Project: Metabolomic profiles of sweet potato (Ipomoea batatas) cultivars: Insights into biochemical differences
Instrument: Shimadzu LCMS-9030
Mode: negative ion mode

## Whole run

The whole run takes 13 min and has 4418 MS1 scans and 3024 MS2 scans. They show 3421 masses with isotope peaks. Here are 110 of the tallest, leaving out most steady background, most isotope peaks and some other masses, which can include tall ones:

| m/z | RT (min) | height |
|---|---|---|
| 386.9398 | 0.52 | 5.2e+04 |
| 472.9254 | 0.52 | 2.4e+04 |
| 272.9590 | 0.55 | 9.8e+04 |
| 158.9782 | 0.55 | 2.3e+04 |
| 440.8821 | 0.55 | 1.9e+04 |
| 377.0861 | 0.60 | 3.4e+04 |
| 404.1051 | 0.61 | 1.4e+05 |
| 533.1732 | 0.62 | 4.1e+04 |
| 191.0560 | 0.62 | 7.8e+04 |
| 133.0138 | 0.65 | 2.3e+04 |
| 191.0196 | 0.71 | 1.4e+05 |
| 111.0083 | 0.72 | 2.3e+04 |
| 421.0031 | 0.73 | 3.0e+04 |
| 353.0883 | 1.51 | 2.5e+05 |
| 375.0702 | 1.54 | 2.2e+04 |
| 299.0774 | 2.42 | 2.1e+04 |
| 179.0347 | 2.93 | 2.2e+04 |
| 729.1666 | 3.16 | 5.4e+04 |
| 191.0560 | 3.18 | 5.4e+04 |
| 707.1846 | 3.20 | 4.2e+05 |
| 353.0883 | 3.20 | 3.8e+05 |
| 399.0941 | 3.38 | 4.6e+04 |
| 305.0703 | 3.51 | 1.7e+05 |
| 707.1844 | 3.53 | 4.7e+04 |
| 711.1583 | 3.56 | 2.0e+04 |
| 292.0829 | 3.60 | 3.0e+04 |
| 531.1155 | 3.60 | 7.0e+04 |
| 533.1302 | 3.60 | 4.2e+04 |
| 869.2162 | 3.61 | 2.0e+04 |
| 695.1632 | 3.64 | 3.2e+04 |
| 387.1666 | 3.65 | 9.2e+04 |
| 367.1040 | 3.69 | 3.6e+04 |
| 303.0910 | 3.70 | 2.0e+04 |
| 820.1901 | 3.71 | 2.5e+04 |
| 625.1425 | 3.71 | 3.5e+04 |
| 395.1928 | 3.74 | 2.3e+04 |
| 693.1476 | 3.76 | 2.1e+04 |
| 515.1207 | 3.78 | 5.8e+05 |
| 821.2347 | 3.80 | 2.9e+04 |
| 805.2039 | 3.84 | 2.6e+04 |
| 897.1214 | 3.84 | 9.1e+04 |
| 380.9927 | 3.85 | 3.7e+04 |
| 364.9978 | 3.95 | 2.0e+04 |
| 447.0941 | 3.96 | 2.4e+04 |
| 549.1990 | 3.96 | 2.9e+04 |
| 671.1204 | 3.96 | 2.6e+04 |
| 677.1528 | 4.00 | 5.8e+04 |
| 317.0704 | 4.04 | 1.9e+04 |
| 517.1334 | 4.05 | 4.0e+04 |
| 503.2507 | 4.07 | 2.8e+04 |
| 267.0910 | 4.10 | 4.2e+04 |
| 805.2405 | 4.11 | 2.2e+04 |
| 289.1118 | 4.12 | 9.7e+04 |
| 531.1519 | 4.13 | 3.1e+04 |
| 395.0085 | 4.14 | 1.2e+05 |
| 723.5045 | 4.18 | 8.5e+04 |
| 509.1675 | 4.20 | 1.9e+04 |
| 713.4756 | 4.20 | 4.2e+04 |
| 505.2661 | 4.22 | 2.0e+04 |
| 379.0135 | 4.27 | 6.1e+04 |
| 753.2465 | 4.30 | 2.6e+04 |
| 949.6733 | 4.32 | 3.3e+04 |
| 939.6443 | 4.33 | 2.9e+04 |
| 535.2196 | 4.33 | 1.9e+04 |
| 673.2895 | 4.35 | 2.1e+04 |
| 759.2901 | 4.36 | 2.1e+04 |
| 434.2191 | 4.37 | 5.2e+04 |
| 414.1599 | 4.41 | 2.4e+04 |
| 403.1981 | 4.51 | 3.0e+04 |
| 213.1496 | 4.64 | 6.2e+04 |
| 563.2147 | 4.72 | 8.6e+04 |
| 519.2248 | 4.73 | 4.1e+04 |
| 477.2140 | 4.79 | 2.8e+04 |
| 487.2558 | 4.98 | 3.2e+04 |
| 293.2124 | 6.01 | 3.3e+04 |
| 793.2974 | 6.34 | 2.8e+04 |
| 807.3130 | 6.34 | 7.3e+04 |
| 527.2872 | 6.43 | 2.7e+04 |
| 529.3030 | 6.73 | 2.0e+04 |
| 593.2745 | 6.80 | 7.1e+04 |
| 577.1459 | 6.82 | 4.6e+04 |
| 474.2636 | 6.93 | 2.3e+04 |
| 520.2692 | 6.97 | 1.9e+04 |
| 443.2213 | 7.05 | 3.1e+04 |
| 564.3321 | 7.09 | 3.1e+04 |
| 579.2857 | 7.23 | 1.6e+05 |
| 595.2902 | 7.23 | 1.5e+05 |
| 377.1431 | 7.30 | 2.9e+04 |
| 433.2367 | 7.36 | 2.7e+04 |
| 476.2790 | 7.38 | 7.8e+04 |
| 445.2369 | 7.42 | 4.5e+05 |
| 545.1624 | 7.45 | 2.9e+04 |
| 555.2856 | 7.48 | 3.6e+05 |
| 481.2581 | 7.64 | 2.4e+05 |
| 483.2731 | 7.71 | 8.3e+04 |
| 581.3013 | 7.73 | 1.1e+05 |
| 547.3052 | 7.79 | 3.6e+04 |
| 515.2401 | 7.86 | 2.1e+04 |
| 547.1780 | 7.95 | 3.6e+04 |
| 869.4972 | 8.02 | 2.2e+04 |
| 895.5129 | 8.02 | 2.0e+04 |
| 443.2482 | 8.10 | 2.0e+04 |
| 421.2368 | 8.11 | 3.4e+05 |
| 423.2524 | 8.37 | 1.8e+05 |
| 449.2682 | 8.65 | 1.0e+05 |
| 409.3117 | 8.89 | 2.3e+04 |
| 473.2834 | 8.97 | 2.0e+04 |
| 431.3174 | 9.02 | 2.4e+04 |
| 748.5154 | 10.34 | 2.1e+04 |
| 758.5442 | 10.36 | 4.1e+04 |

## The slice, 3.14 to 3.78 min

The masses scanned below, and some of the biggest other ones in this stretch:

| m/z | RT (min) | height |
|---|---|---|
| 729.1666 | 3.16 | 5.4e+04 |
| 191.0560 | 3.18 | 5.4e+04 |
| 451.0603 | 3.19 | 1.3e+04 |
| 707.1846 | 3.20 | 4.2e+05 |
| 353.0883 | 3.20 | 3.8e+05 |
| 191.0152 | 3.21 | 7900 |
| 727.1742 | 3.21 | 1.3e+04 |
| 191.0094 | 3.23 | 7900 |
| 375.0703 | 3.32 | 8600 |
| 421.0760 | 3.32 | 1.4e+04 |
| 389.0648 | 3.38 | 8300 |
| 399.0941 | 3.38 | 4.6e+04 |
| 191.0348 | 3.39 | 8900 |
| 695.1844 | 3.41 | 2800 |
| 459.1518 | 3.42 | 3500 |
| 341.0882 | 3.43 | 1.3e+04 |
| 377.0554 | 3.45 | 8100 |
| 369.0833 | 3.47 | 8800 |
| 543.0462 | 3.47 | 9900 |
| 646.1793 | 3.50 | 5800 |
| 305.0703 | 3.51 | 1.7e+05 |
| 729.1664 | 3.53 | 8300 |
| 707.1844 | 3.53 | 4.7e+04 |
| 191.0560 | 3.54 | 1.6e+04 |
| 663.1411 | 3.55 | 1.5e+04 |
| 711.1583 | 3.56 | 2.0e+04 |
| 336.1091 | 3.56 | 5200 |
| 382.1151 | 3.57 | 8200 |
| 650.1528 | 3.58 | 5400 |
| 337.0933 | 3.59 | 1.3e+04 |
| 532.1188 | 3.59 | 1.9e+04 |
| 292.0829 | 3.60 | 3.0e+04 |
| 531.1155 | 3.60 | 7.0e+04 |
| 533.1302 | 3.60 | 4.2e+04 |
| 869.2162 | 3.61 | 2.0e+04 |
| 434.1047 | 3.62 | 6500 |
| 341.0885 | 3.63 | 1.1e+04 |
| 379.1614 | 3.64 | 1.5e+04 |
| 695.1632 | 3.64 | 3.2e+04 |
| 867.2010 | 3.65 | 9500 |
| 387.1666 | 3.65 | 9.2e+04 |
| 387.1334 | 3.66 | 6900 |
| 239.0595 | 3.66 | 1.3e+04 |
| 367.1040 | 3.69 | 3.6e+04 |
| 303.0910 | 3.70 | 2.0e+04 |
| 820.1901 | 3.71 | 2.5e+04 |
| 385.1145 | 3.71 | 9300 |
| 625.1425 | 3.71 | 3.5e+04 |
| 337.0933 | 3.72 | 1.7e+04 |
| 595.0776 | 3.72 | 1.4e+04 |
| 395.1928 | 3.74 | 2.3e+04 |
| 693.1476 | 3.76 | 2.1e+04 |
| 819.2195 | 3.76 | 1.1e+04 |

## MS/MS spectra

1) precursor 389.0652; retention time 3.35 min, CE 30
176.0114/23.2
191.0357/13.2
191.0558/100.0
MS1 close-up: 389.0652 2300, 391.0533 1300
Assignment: Ion formula probably C16H18ClO9-.
Possible structures for C16H18O9 [M+Cl]- (probability): 0.16 Chlorogenic Acid, O=C(C=Cc1ccc(O)c(O)c1)OC1CC(O)(C(=O)O)CC(O)C1O | 0.84 other
Peaks: 191.0357 = C10H7O4- | 191.0558 = C7H11O6-

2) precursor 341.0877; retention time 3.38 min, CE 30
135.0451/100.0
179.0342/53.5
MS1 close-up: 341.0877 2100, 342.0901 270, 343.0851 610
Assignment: Tentatively Caffeic acid 3-glucoside, O=C(O)C=Cc1ccc(O)c(OC2OC(CO)C(O)C(O)C2O)c1 or a related isomer (C15H18O9, [M-H]-). This scan alone may not settle the call.
Possible structures for C15H18O9 [M-H]- (probability): 0.20 Caffeic acid 3-glucoside, O=C(O)C=Cc1ccc(O)c(OC2OC(CO)C(O)C(O)C2O)c1 | 0.07 O=C(O)C=Cc1cc(O)cc(OC2OC(CO)C(O)C(O)C2O)c1 | 0.06 Glucocaffeic acid, O=C(O)C=Cc1ccc(OC2OC(CO)C(O)C(O)C2O)c(O)c1 | 0.67 other
Peaks: 135.0451 = C8H7O2- | 179.0342 = C9H7O4-

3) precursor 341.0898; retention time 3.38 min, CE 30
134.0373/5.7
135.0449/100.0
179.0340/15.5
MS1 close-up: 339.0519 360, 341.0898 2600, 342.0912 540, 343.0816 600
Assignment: Ion C15H17O9-, likely [M-H]- of C15H18O9; structure open.
Possible structures for C15H18O9 [M-H]- (probability): 0.10 Glucocaffeic acid, O=C(O)C=Cc1ccc(OC2OC(CO)C(O)C(O)C2O)c(O)c1 | 0.10 Caffeic acid hexoside, O=C(C=Cc1ccc(O)c(O)c1)OC1OC(CO)C(O)C(O)C1O | 0.06 Caffeic acid 3-glucoside, O=C(O)C=Cc1ccc(O)c(OC2OC(CO)C(O)C(O)C2O)c1 | 0.74 other
Peaks: 135.0449 = C8H7O2- | 179.0340 = C9H7O4-

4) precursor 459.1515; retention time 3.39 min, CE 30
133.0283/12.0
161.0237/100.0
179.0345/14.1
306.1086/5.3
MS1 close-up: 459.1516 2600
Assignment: Tentatively CC(O)(CO)C(O)COC1OC(COC(=O)C=Cc2ccc(O)c(O)c2)C(O)C(O)C1O or a related isomer (C20H28O12, [M-H]-).
Peaks: 161.0237 = C9H5O3- | 179.0345 = C9H7O4-

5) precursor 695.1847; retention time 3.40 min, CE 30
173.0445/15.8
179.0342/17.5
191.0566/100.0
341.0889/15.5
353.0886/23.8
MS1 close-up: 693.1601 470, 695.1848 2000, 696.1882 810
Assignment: Ion C31H35O18-, likely [M-H]- of C31H36O18; structure open.
Peaks: 173.0445 = C7H9O5- | 179.0342 = C9H7O4- | 191.0566 = C7H11O6- | 353.0886 = C16H17O9-

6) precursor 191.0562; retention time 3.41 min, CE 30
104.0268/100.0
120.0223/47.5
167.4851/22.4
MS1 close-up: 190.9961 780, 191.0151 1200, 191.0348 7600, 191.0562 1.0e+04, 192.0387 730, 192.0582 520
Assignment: Composition C7H11O6-; not identified further. This scan alone may not settle the call.

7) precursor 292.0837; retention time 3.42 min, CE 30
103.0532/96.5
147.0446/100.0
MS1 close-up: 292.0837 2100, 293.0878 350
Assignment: Composition C14H14NO6-; not identified further. Likely class: Carboxylic acids and derivatives. This scan alone may not settle the call.
Peaks: 147.0446 = C9H7O2-

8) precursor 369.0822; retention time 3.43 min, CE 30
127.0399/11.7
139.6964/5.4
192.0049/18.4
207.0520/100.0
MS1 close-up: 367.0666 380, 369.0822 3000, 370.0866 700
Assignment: Composition C16H17O10-; not identified further. This scan alone may not settle the call.

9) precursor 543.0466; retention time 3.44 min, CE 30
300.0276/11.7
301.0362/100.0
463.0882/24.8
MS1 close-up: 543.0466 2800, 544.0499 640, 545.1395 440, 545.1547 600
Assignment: Ion C21H19O15S-, likely [M-H]- of C21H20O15S; structure open. Likely class: Flavonoids.
Peaks: 300.0276 = C15H8O7-• | 301.0362 = C15H9O7- | 463.0882 = C21H19O12-

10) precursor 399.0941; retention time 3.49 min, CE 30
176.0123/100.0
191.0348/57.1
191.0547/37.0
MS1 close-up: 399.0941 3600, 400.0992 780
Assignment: Ion formula probably C17H19O11-. This scan alone may not settle the call.
Peaks: 191.0348 = C10H7O4-

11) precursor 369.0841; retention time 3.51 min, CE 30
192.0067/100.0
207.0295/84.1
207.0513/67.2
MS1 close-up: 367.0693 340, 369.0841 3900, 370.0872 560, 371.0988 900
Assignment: Tentatively fraxin, COc1cc2ccc(=O)oc2c(OC2OC(CO)C(O)C(O)C2O)c1O or a related isomer (C16H18O10, [M-H]-).
Possible structures for C16H18O10 [M-H]- (probability): 0.34 fraxin, COc1cc2ccc(=O)oc2c(OC2OC(CO)C(O)C(O)C2O)c1O | 0.07 5-Hydroxy-6-methoxycoumarin 7-glucoside, COc1c(OC2OC(CO)C(O)C(O)C2O)cc2oc(=O)ccc2c1O | 0.04 COc1cc2ccc(=O)oc2c(O)c1OC1OC(CO)C(O)C(O)C1O | 0.55 other
Peaks: 207.0295 = C10H7O5- | 207.0513 = C7H11O7-

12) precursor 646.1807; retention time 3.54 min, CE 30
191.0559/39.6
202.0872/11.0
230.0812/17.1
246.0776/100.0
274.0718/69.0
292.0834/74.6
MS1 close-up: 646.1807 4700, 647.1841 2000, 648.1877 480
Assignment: Tentative formulas, best first: C30H32NO15-, score 0.43.

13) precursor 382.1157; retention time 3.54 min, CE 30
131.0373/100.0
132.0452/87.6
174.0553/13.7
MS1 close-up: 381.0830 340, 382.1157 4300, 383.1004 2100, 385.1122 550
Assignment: Composition C17H20NO9-; not identified further.
Peaks: 131.0373 = C8H5NO-• | 132.0452 = C8H6NO- | 174.0553 = C10H8NO2-

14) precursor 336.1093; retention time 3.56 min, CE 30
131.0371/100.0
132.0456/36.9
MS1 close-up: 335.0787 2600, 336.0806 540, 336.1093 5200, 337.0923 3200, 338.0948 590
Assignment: Ion formula probably C16H18NO7-.
Peaks: 131.0371 = C8H5NO-• | 132.0456 = C8H6NO-

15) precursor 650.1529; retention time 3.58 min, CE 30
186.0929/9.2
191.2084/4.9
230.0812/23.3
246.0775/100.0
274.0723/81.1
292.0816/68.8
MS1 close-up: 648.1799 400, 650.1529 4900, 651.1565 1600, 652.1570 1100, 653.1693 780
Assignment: Tentative formulas, best first: C32H28NO14-, score 0.76. Top candidate: [M-H]- of C32H29NO14. Under C32H28NO14-: assigned product ions: 292.0816 C14H14NO6-, 274.0723 C14H12NO5-, 246.0775 C13H12NO4-, 230.0812 C13H12NO3-, 186.0929 C12H12NO-.

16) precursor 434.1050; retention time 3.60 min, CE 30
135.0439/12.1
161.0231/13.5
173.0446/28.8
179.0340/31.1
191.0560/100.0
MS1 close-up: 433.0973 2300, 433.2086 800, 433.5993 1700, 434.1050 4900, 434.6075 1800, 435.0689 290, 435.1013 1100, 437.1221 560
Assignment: Reads as multiply charged ion. Another ion of the same compound would help confirm this.

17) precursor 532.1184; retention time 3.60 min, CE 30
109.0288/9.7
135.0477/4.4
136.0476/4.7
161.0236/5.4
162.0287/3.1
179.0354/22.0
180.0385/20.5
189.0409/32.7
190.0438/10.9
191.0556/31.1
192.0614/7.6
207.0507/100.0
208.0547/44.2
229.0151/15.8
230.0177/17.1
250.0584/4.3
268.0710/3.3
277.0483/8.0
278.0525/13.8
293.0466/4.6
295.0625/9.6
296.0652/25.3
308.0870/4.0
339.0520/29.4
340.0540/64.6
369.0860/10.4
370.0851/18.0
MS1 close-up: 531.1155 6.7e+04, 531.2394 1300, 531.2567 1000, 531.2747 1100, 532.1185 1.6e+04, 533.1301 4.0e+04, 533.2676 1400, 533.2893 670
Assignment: Ion formula probably C25H23O13-. The selected precursor is its M+1 isotope peak.

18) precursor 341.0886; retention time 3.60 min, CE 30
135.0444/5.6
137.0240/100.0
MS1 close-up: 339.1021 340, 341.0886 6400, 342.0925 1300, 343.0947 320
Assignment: Ion formula probably C15H17O9-.
Peaks: 135.0444 = C8H7O2- | 137.0240 = C7H5O3-

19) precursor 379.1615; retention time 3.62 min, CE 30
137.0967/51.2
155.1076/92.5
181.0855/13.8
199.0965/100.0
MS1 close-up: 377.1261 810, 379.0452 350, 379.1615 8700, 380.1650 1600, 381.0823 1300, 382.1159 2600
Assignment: Ion C16H27O10-, likely [M-H]- of C16H28O10; structure open. Likely class: Fatty Acyls.
Peaks: 137.0967 = C9H13O- | 155.1076 = C9H15O2- | 199.0965 = C10H15O4-

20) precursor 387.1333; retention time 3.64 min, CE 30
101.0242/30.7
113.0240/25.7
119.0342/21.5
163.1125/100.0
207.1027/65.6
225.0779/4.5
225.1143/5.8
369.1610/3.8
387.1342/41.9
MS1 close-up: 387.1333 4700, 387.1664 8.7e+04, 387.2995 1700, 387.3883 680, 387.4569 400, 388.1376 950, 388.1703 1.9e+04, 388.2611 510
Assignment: Low-mass fragments fit 163.1125 C11H15O-, 113.0240 C5H5O3-, 101.0242 C4H5O3-. Tentative formulas, best first: C18H19N4O6-, score 0.08. The spectrum may be mixed.

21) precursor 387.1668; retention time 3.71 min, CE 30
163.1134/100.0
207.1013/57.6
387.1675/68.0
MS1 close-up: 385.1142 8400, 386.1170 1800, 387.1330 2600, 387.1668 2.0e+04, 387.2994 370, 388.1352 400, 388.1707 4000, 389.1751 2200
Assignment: [M-H]- of C18H28O9; probably 12:4+3O fatty acyl hexoside, O=C(O)CC1CCC(=O)C1CC=CCCOC1OC(CO)C(O)C(O)C1O or a near isomer.
Possible structures for C18H28O9 [M-H]- (probability): 0.43 12:4+3O fatty acyl hexoside, O=C(O)CC1CCC(=O)C1CC=CCCOC1OC(CO)C(O)C(O)C1O | 0.57 other
Peaks: 163.1134 = C11H15O- | 387.1675 = C18H27O9- (precursor)

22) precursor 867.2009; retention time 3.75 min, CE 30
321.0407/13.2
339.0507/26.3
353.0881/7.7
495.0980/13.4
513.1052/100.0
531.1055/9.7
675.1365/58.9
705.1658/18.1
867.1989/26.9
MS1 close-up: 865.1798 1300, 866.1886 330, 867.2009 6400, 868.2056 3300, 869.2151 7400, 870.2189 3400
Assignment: Ion formula probably C41H39O21-.
Peaks: 339.0507 = C18H11O7- | 353.0881 = C16H17O9- | 495.0980 = C18H23O16- | 513.1052 = C25H21O12- | 675.1365 = C34H27O15- | 705.1658 = C32H33O18- | 867.1989 = C41H39O21- (precursor)

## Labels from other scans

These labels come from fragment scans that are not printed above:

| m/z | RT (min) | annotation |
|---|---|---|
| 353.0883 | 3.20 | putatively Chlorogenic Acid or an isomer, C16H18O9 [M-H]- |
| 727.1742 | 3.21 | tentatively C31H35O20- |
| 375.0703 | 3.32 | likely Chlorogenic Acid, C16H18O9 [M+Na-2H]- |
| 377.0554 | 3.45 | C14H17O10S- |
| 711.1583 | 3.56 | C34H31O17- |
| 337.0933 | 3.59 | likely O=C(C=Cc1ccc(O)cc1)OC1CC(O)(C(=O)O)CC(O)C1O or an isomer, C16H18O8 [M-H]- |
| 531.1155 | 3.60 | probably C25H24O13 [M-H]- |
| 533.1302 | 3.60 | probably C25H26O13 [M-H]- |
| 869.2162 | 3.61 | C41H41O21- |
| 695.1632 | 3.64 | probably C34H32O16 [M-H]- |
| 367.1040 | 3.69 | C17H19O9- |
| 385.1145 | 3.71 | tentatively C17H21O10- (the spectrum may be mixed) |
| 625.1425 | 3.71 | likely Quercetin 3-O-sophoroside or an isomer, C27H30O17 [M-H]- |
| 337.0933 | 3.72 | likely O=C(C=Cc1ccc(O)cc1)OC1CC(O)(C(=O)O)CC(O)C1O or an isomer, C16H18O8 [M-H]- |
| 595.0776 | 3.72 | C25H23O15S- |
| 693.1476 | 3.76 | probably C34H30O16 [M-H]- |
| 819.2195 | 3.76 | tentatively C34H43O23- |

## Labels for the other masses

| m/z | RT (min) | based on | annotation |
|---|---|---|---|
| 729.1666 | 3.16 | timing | probably [2M+Na-2H]- of the molecule that gives 353.0883 (putatively Chlorogenic Acid or an isomer) |
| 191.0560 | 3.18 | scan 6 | probably C7H11O6- |
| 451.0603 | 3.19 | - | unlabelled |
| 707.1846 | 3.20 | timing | probably [2M-H]- of the molecule that gives 353.0883 (putatively Chlorogenic Acid or an isomer) |
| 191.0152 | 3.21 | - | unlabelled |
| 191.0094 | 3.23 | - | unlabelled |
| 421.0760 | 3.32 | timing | probably [M-H+HCOONa]- of the molecule that gives 375.0703 (likely Chlorogenic Acid) |
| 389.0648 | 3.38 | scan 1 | tentatively C16H18ClO9- |
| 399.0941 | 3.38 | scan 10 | tentatively C17H19O11- |
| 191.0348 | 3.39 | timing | probably an in-source fragment of the molecule that gives 399.0941 (tentatively C17H19O11-) |
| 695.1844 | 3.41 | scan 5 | probably C31H36O18 [M-H]- |
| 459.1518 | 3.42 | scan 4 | tentatively CC(O)(CO)C(O)COC1OC(COC(=O)C=Cc2ccc(O)c(O)c2)C(O)C(O)C1O or an isomer, C20H28O12 [M-H]- |
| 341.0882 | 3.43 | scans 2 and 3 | tentatively Caffeic acid 3-glucoside or an isomer, C15H18O9 [M-H]- |
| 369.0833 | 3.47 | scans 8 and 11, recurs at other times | tentatively fraxin or an isomer, C16H18O10 [M-H]- (perhaps background, or a peak's tail) |
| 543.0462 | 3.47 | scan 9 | probably C21H20O15S [M-H]- |
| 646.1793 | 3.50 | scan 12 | unlabelled |
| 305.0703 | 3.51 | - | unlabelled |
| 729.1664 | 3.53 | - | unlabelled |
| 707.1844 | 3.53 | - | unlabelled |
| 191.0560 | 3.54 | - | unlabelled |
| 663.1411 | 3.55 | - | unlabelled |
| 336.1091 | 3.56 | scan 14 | tentatively C16H18NO7- |
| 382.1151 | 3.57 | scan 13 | C17H20NO9- |
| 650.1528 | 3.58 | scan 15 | unlabelled |
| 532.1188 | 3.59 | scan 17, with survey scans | probably an isotope peak of 531.1155 |
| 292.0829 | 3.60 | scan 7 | probably C14H14NO6- |
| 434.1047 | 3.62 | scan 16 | probably a multiply charged ion |
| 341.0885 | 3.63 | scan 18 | tentatively C15H17O9- |
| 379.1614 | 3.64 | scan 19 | probably C16H28O10 [M-H]- |
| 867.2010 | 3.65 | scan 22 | tentatively C41H39O21- |
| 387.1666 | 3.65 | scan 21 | likely 12:4+3O fatty acyl hexoside or an isomer, C18H28O9 [M-H]- |
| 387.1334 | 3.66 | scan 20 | unlabelled |
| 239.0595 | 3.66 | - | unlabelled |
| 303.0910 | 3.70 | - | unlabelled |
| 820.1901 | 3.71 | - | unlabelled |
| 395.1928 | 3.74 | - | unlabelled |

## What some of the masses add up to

- At 3.20 min, 3 masses probably come from one molecule, putatively Chlorogenic Acid or an isomer (C16H18O9): 353.0883 [M-H]-, 707.1846 [2M-H]- and 729.1666 [2M+Na-2H]-.
- At 3.32 min, 2 masses probably come from one molecule, likely Chlorogenic Acid (C16H18O9): 375.0703 [M+Na-2H]- and 421.0760 [M-H+HCOONa]-.